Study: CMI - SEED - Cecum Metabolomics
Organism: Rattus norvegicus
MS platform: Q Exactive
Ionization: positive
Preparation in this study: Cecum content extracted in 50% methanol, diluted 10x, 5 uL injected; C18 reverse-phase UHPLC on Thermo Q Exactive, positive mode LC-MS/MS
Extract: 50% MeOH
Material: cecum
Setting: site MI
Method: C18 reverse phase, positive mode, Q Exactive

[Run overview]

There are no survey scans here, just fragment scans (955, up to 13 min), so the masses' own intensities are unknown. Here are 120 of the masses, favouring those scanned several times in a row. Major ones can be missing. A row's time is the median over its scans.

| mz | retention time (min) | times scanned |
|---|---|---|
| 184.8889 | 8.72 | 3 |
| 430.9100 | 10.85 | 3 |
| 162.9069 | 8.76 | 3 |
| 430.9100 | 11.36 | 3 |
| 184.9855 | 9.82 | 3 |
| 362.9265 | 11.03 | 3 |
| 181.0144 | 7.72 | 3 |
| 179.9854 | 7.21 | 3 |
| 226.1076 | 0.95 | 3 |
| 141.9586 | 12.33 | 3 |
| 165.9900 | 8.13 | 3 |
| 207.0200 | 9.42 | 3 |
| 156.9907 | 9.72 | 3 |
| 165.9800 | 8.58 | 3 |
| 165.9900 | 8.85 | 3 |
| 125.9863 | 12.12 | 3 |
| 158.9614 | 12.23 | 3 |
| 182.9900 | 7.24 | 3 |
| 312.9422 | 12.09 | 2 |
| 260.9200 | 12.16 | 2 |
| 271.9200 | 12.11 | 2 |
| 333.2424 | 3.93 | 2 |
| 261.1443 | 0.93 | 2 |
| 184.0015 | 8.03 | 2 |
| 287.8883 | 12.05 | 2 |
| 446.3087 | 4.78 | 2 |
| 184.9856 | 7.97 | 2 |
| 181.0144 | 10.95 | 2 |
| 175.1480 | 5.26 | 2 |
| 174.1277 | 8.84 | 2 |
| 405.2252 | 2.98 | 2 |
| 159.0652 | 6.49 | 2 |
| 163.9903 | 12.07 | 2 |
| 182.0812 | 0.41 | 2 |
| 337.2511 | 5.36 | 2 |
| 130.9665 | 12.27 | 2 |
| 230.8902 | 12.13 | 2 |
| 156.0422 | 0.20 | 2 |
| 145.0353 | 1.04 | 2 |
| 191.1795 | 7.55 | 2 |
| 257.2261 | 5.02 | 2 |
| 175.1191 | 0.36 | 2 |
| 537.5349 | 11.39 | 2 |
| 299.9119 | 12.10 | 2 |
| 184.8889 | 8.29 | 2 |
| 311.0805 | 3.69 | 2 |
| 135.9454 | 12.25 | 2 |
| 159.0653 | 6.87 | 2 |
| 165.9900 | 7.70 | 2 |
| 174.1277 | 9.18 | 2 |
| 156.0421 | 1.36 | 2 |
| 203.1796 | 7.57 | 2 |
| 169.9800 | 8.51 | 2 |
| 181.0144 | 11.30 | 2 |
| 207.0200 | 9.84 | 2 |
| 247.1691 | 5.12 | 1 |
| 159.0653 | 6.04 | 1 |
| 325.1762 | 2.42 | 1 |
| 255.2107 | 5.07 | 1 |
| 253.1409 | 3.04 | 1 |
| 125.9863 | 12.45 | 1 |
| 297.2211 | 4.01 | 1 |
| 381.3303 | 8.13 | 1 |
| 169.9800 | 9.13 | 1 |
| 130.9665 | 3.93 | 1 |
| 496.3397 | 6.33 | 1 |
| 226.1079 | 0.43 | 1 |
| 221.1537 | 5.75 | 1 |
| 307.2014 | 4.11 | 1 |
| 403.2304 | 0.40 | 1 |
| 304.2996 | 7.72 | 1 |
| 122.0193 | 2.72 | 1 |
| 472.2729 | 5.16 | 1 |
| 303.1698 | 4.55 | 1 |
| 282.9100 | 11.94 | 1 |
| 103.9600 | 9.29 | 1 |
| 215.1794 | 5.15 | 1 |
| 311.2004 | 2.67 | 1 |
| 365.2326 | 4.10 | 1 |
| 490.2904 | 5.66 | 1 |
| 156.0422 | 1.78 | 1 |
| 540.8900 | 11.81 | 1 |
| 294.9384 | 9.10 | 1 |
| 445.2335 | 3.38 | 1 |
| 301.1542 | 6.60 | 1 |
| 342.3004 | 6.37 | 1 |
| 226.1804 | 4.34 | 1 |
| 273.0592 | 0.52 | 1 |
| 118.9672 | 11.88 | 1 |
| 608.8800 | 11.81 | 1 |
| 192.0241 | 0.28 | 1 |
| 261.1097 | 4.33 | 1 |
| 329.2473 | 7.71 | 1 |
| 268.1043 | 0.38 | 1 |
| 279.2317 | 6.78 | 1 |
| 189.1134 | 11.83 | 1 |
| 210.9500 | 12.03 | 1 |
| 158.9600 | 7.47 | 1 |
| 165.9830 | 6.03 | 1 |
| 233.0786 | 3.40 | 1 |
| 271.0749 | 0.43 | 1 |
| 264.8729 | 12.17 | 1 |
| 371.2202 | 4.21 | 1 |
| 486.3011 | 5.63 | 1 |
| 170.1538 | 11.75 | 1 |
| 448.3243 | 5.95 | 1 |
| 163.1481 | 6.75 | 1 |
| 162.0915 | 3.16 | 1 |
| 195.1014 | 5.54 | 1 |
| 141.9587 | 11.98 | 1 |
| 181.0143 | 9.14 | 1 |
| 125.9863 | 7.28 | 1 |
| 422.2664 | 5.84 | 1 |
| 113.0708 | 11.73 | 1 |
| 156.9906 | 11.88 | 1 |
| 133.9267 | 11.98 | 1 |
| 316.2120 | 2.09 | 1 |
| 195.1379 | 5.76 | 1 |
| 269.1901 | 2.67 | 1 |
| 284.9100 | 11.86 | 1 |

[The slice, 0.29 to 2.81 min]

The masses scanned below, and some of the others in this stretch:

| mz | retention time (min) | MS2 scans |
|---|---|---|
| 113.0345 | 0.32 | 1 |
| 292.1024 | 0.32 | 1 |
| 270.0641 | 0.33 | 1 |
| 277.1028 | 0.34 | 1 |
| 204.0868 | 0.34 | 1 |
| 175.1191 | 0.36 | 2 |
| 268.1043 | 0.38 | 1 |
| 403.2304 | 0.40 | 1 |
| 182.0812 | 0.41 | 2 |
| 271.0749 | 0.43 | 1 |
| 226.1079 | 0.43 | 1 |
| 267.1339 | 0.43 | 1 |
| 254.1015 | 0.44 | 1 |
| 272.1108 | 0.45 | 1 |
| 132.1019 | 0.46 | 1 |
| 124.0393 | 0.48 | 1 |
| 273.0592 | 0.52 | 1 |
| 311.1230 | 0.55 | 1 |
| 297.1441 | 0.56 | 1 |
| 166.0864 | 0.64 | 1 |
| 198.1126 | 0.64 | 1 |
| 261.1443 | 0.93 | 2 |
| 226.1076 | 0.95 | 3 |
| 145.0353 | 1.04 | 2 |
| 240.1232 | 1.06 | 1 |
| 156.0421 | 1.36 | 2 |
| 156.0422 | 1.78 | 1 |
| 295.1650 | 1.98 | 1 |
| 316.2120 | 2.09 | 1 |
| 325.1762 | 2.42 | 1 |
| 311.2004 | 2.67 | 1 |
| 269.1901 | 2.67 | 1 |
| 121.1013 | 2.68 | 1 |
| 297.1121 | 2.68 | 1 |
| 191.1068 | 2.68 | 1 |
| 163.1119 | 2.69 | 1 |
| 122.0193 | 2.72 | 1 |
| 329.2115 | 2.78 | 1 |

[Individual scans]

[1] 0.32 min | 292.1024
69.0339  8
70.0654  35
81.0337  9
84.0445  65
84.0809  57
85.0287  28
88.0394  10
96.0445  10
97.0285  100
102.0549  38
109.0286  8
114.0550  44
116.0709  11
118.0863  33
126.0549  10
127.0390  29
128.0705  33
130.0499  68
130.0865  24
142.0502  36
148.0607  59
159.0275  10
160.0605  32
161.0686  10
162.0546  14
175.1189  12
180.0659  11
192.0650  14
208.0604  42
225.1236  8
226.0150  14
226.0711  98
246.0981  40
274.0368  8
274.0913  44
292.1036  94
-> Ion formula C11H18NO8+; adduct and structure open. Estimated probability 1.00. Class: Carboxylic acids and derivatives.
Peak formulas, by exact mass:
292.1036 = C11H18NO8+ (precursor)
274.0913 = C11H16NO7+ (loss of H2O)
246.0981 = C10H16NO6+ (loss of CH2O2)
226.0711 = C10H12NO5+
208.0604 = C10H10NO4+
192.0650 = C10H10NO3+
180.0659 = C9H10NO3+
162.0546 = C9H8NO2+
160.0605 = C6H10NO4+
148.0607 = C5H10NO4+
142.0502 = C6H8NO3+
130.0865 = C6H12NO2+
130.0499 = C5H8NO3+
128.0705 = C6H10NO2+
127.0390 = C6H7O3+
126.0549 = C6H8NO2+
118.0863 = C5H12NO2+
116.0709 = C5H10NO2+
114.0550 = C5H8NO2+
109.0286 = C6H5O2+
102.0549 = C4H8NO2+
97.0285 = C5H5O2+
96.0445 = C5H6NO+
88.0394 = C3H6NO2+
85.0287 = C4H5O2+
84.0809 = C5H10N+
84.0445 = C4H6NO+
81.0337 = C5H5O+
70.0654 = C4H8N+
69.0339 = C4H5O+

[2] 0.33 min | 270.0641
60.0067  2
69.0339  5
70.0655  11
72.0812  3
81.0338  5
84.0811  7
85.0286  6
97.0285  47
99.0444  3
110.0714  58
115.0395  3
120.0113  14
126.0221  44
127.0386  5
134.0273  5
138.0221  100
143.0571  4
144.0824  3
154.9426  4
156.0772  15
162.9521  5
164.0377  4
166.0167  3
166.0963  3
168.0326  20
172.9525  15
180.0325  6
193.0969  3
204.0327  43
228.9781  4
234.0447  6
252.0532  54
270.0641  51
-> Ion formula C8H16NO7S+; adduct and structure open. Estimated probability 1.00. Class: Organic sulfonic acids and derivatives.
Candidates for C8H17NO8S [M+H-H2O]+, with the chance of each:
O=C(CNCCS(=O)(=O)O)C(O)C(O)C(O)CO 0.48
O=CC(NCCS(=O)(=O)O)C(O)C(O)C(O)CO (in silico) 0.04
something else 0.48
Peak formulas, by exact mass:
270.0641 = C8H16NO7S+ (precursor)
252.0532 = C8H14NO6S+ (loss of H2O)
204.0327 = C7H10NO4S+
180.0325 = C5H10NO4S+ (loss of C3H6O3)
168.0326 = C4H10NO4S+
138.0221 = C3H8NO3S+
134.0273 = C4H8NO2S+
127.0386 = C6H7O3+
126.0221 = C2H8NO3S+
120.0113 = C3H6NO2S+
97.0285 = C5H5O2+
85.0286 = C4H5O2+
84.0811 = C5H10N+
81.0338 = C5H5O+
70.0655 = C4H8N+
69.0339 = C4H5O+

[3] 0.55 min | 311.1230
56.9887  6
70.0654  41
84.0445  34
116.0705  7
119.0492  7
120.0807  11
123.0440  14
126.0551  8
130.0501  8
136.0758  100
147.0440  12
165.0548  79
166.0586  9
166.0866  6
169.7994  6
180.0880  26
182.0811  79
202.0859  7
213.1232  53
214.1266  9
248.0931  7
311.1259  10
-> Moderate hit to Glutamyltyrosine, c1cc(O)ccc1CC(N=C(O)CCC(N)C(=O)O)C(=O)O; C14H18N2O6 as [M+H]+. The formula is firmer than the structure. Ambiguous: alpha-Glutamyl-Tyrosine (NC(CCC(=O)O)C(=O)NC(Cc1ccc(O)cc1)C(=O)O) fits too. (Carboxylic acids and derivatives).
Peak formulas, by exact mass:
311.1259 = C14H19N2O6+ (precursor)
202.0859 = C12H12NO2+
182.0811 = C9H12NO3+
165.0548 = C9H9O3+
147.0440 = C9H7O2+
136.0758 = C8H10NO+
130.0501 = C5H8NO3+
123.0440 = C7H7O2+
119.0492 = C8H7O+
84.0445 = C4H6NO+

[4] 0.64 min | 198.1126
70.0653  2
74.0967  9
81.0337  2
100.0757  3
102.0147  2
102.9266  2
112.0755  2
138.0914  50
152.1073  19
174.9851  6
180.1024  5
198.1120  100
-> Ion formula C10H16NO3+; adduct and structure open. Estimated probability 1.00.
Peak formulas, by exact mass:
198.1120 = C10H16NO3+ (precursor)
180.1024 = C10H14NO2+ (loss of H2O)
152.1073 = C9H14NO+ (loss of CH2O2)
138.0914 = C8H12NO+ (loss of C2H4O2)
112.0755 = C6H10NO+ (loss of C4H6O2)
100.0757 = C5H10NO+ (loss of C5H6O2)
81.0337 = C5H5O+
74.0967 = C4H12N+
70.0653 = C4H8N+

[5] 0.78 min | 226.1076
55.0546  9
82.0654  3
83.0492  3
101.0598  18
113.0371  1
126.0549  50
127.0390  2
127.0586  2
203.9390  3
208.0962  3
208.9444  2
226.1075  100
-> Best ion formula, uncertain: C11H16NO4+. Estimated probability 0.63.
Candidates for C11H15NO4 [M+H]+, with the chance of each:
5-(3-hydroxy-2-methyl-4-oxo-1-pyridinyl)pentanoic acid, Cc1c(O)c(=O)ccn1CCCCC(=O)O 0.35
something else 0.65
Peak formulas, by exact mass:
226.1075 = C11H16NO4+ (precursor)
208.0962 = C11H14NO3+ (loss of H2O)
127.0390 = C6H7O3+ (loss of C5H9NO)
126.0549 = C6H8NO2+
101.0598 = C5H9O2+
83.0492 = C5H7O+
82.0654 = C5H8N+
55.0546 = C4H7+

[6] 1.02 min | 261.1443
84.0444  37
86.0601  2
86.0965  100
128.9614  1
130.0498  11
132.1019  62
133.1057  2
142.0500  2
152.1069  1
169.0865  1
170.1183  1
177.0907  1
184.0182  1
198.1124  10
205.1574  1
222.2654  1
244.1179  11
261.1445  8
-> [M+H]+, C11H20N2O5, CC(C)CC(N=C(O)CCC(N)C(=O)O)C(=O)O, gamma-Glutamylleucine [level 2] Stereochemistry is not determined. Compound class: Organic acids and derivatives / Carboxylic acids and derivatives.
Peak formulas, by exact mass:
261.1445 = C11H21N2O5+ (precursor)
244.1179 = C11H18NO5+ (loss of NH3)
198.1124 = C10H16NO3+ (loss of CH5NO2)
170.1183 = C9H16NO2+ (loss of C2H5NO3)
169.0865 = C9H13O3+ (loss of C2H8N2O2)
152.1069 = C9H14NO+
142.0500 = C6H8NO3+
132.1019 = C6H14NO2+
130.0498 = C5H8NO3+
86.0965 = C5H12N+
86.0601 = C4H8NO+
84.0444 = C4H6NO+

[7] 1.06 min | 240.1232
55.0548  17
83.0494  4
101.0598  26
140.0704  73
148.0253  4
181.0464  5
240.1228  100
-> Ion formula C12H18NO4+; adduct and structure open. Estimated probability 0.99.
Candidates for C12H17NO4 [M+H]+, with the chance of each:
CCc1c(O)c(=O)ccn1CCCCC(=O)O (in silico) 0.17
something else 0.83
Peak formulas, by exact mass:
240.1228 = C12H18NO4+ (precursor)
140.0704 = C7H10NO2+
101.0598 = C5H9O2+
83.0494 = C5H7O+
55.0548 = C4H7+

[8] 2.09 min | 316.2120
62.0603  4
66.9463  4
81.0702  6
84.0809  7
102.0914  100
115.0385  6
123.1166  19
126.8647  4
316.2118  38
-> Ion C16H30NO5+, likely [M+H]+ of C16H29NO5; structure open. Estimated probability 0.90. Class: Fatty Acyls.
Candidates for C16H29NO5 [M+H]+, with the chance of each:
COC(=O)CCC(=O)OCCN1C(C)(C)CC(O)CC1(C)C 0.11
CC1(C)CC(OC(=O)CCCC(=O)O)CC(C)(C)N1CCO (in silico) 0.03
COC(=O)CCC(=O)OC1CC(C)(C)N(CCO)C(C)(C)C1 (in silico) 0.03
something else 0.83
Peak formulas, by exact mass:
316.2118 = C16H30NO5+ (precursor)
123.1166 = C9H15+
115.0385 = C5H7O3+
102.0914 = C5H12NO+
84.0809 = C5H10N+
81.0702 = C6H9+
62.0603 = C2H8NO+

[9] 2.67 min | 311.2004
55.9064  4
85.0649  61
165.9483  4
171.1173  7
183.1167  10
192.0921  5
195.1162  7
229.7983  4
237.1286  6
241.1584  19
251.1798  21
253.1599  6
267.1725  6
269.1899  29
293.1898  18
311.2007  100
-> Ion formula C21H27O2+; adduct and structure open. Estimated probability 0.99.
Candidates, with the chance of each:
CC(=O)C1CC=C2C3=C(CCC21C)C1(C)CCC(=O)C=C1CC3 as [M+H]+ 0.26
CC(=O)C1CCC2C3C=CC4=CC(=O)CCC4(C)C3C(O)CC12C as [M+H-H2O]+ 0.09
12ss-Hydroxy-pregna-4,6-dien-3,20-dion, CC(=O)C1CCC2C3C=CC4=CC(=O)CCC4(C)C3CC(O)C12C as [M+H-H2O]+ 0.08
something else 0.57
Peak formulas, by exact mass:
311.2007 = C21H27O2+ (precursor)
293.1898 = C21H25O+ (loss of H2O)
269.1899 = C19H25O+ (loss of C2H2O)
251.1798 = C19H23+ (loss of C2H4O2)
241.1584 = C17H21O+ (loss of C4H6O)
195.1162 = C15H15+
183.1167 = C14H15+
171.1173 = C13H15+
85.0649 = C5H9O+

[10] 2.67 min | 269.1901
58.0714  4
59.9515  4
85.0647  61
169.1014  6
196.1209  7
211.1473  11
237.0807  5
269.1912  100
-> Ion formula C19H25O+; adduct and structure open. Estimated probability 1.00.
Candidates for C19H26O2 [M+H-H2O]+, with the chance of each:
CC12CCC(O)CC1=CCC1=C2CCC2(C)C(=O)CCC12 0.21
something else 0.79
Peak formulas, by exact mass:
269.1912 = C19H25O+ (precursor)
211.1473 = C16H19+ (loss of C3H6O)
169.1014 = C13H13+
85.0647 = C5H9O+

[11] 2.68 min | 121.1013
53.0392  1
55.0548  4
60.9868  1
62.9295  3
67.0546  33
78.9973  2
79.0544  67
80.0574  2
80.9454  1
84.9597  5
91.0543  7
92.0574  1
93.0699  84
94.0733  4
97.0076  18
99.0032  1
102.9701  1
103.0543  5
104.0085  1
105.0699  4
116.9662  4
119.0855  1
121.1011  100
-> Ion formula C9H13+; adduct and structure open. Estimated probability 1.00.
Peak formulas, by exact mass:
121.1011 = C9H13+ (precursor)
105.0699 = C8H9+ (loss of CH4)
93.0699 = C7H9+ (loss of C2H4)
91.0543 = C7H7+ (loss of C2H6)
79.0544 = C6H7+ (loss of C3H6)
67.0546 = C5H7+ (loss of C4H6)
55.0548 = C4H7+ (loss of C5H6)

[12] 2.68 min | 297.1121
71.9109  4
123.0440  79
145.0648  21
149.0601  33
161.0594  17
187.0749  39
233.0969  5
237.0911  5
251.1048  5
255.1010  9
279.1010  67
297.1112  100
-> Ion formula C18H17O4+; adduct and structure open. Estimated probability 1.00.
Peak formulas, by exact mass:
297.1112 = C18H17O4+ (precursor)
279.1010 = C18H15O3+ (loss of H2O)
255.1010 = C16H15O3+ (loss of C2H2O)
237.0911 = C16H13O2+ (loss of C2H4O2)
233.0969 = C17H13O+ (loss of CH2O2 + H2O)
187.0749 = C12H11O2+
161.0594 = C10H9O2+
149.0601 = C9H9O2+
145.0648 = C10H9O+
123.0440 = C7H7O2+

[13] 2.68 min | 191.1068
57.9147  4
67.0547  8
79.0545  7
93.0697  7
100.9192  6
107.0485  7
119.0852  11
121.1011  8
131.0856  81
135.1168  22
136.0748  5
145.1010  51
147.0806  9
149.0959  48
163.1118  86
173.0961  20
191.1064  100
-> Ion formula C12H15O2+; adduct and structure open. Estimated probability 1.00.
Peak formulas, by exact mass:
191.1064 = C12H15O2+ (precursor)
173.0961 = C12H13O+ (loss of H2O)
163.1118 = C11H15O+ (loss of CO)
149.0959 = C10H13O+ (loss of C2H2O)
147.0806 = C10H11O+ (loss of C2H4O)
145.1010 = C11H13+ (loss of CH2O2)
135.1168 = C10H15+ (loss of C2O2)
131.0856 = C10H11+ (loss of C2H4O2)
121.1011 = C9H13+ (loss of C3H2O2)
119.0852 = C9H11+ (loss of C3H4O2)
107.0485 = C7H7O+ (loss of C5H8O)
93.0697 = C7H9+ (loss of C5H6O2)
79.0545 = C6H7+
67.0547 = C5H7+

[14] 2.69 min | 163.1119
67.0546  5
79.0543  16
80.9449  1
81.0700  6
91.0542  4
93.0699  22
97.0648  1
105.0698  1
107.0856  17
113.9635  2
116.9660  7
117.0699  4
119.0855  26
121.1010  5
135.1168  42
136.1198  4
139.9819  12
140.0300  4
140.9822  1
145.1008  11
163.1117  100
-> Ion formula C11H15O+; adduct and structure open. Estimated probability 1.00.
Peak formulas, by exact mass:
163.1117 = C11H15O+ (precursor)
145.1008 = C11H13+ (loss of H2O)
135.1168 = C10H15+ (loss of CO)
121.1010 = C9H13+ (loss of C2H2O)
119.0855 = C9H11+ (loss of C2H4O)
117.0699 = C9H9+ (loss of C2H6O)
107.0856 = C8H11+ (loss of C3H4O)
93.0699 = C7H9+ (loss of C4H6O)
91.0542 = C7H7+ (loss of C4H8O)
81.0700 = C6H9+ (loss of C5H6O)
79.0543 = C6H7+ (loss of C5H8O)
67.0546 = C5H7+ (loss of C6H8O)

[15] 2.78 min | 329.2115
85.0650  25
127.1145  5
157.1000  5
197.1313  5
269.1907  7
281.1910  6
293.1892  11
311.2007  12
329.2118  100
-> Ion formula C21H29O3+; adduct and structure open. Estimated probability 1.00.
Peak formulas, by exact mass:
329.2118 = C21H29O3+ (precursor)
311.2007 = C21H27O2+ (loss of H2O)
293.1892 = C21H25O+ (loss of 2 H2O)
281.1910 = C20H25O+ (loss of CH4O2)
269.1907 = C19H25O+ (loss of C2H4O2)
85.0650 = C5H9O+

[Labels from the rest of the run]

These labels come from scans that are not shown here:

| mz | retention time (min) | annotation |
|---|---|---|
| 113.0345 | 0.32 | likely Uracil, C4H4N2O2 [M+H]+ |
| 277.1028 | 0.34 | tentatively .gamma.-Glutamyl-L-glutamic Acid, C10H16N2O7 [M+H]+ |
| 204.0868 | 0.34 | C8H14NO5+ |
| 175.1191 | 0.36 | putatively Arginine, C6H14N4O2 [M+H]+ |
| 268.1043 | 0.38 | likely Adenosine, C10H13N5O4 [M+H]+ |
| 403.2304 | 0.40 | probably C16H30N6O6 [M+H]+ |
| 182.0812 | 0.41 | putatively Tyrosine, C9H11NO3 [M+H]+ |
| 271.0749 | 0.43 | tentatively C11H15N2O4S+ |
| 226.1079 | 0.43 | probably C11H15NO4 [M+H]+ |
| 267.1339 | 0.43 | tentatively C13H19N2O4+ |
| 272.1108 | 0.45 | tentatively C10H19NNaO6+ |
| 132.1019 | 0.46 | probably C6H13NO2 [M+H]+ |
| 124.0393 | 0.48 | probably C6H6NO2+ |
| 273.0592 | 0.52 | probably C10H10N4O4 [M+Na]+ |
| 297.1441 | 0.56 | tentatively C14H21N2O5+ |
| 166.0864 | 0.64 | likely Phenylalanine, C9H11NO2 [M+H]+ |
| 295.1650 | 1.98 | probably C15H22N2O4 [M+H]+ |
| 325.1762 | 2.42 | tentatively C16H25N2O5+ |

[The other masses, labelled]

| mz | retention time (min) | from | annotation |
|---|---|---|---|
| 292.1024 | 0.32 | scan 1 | C11H18NO8+ |
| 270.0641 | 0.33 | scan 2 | C8H16NO7S+ |
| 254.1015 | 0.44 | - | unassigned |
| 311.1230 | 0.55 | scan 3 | tentatively Glutamyltyrosine or an isomer, C14H18N2O6 [M+H]+ |
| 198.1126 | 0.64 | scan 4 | C10H16NO3+ |
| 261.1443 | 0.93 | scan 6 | putatively gamma-Glutamylleucine or an isomer, C11H20N2O5 [M+H]+ |
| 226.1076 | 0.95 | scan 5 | tentatively C11H16NO4+ |
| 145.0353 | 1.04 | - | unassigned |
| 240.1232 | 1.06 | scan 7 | C12H18NO4+ |
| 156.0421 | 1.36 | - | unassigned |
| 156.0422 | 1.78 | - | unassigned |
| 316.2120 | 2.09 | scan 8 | probably C16H29NO5 [M+H]+ |
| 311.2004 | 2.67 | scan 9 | C21H27O2+ |
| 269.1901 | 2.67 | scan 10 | C19H25O+ |
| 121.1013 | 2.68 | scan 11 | C9H13+ |
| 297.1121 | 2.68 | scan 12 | C18H17O4+ |
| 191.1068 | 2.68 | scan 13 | C12H15O2+ |
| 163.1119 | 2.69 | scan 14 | C11H15O+ |
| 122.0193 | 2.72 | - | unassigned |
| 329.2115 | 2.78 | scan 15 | C21H29O3+ |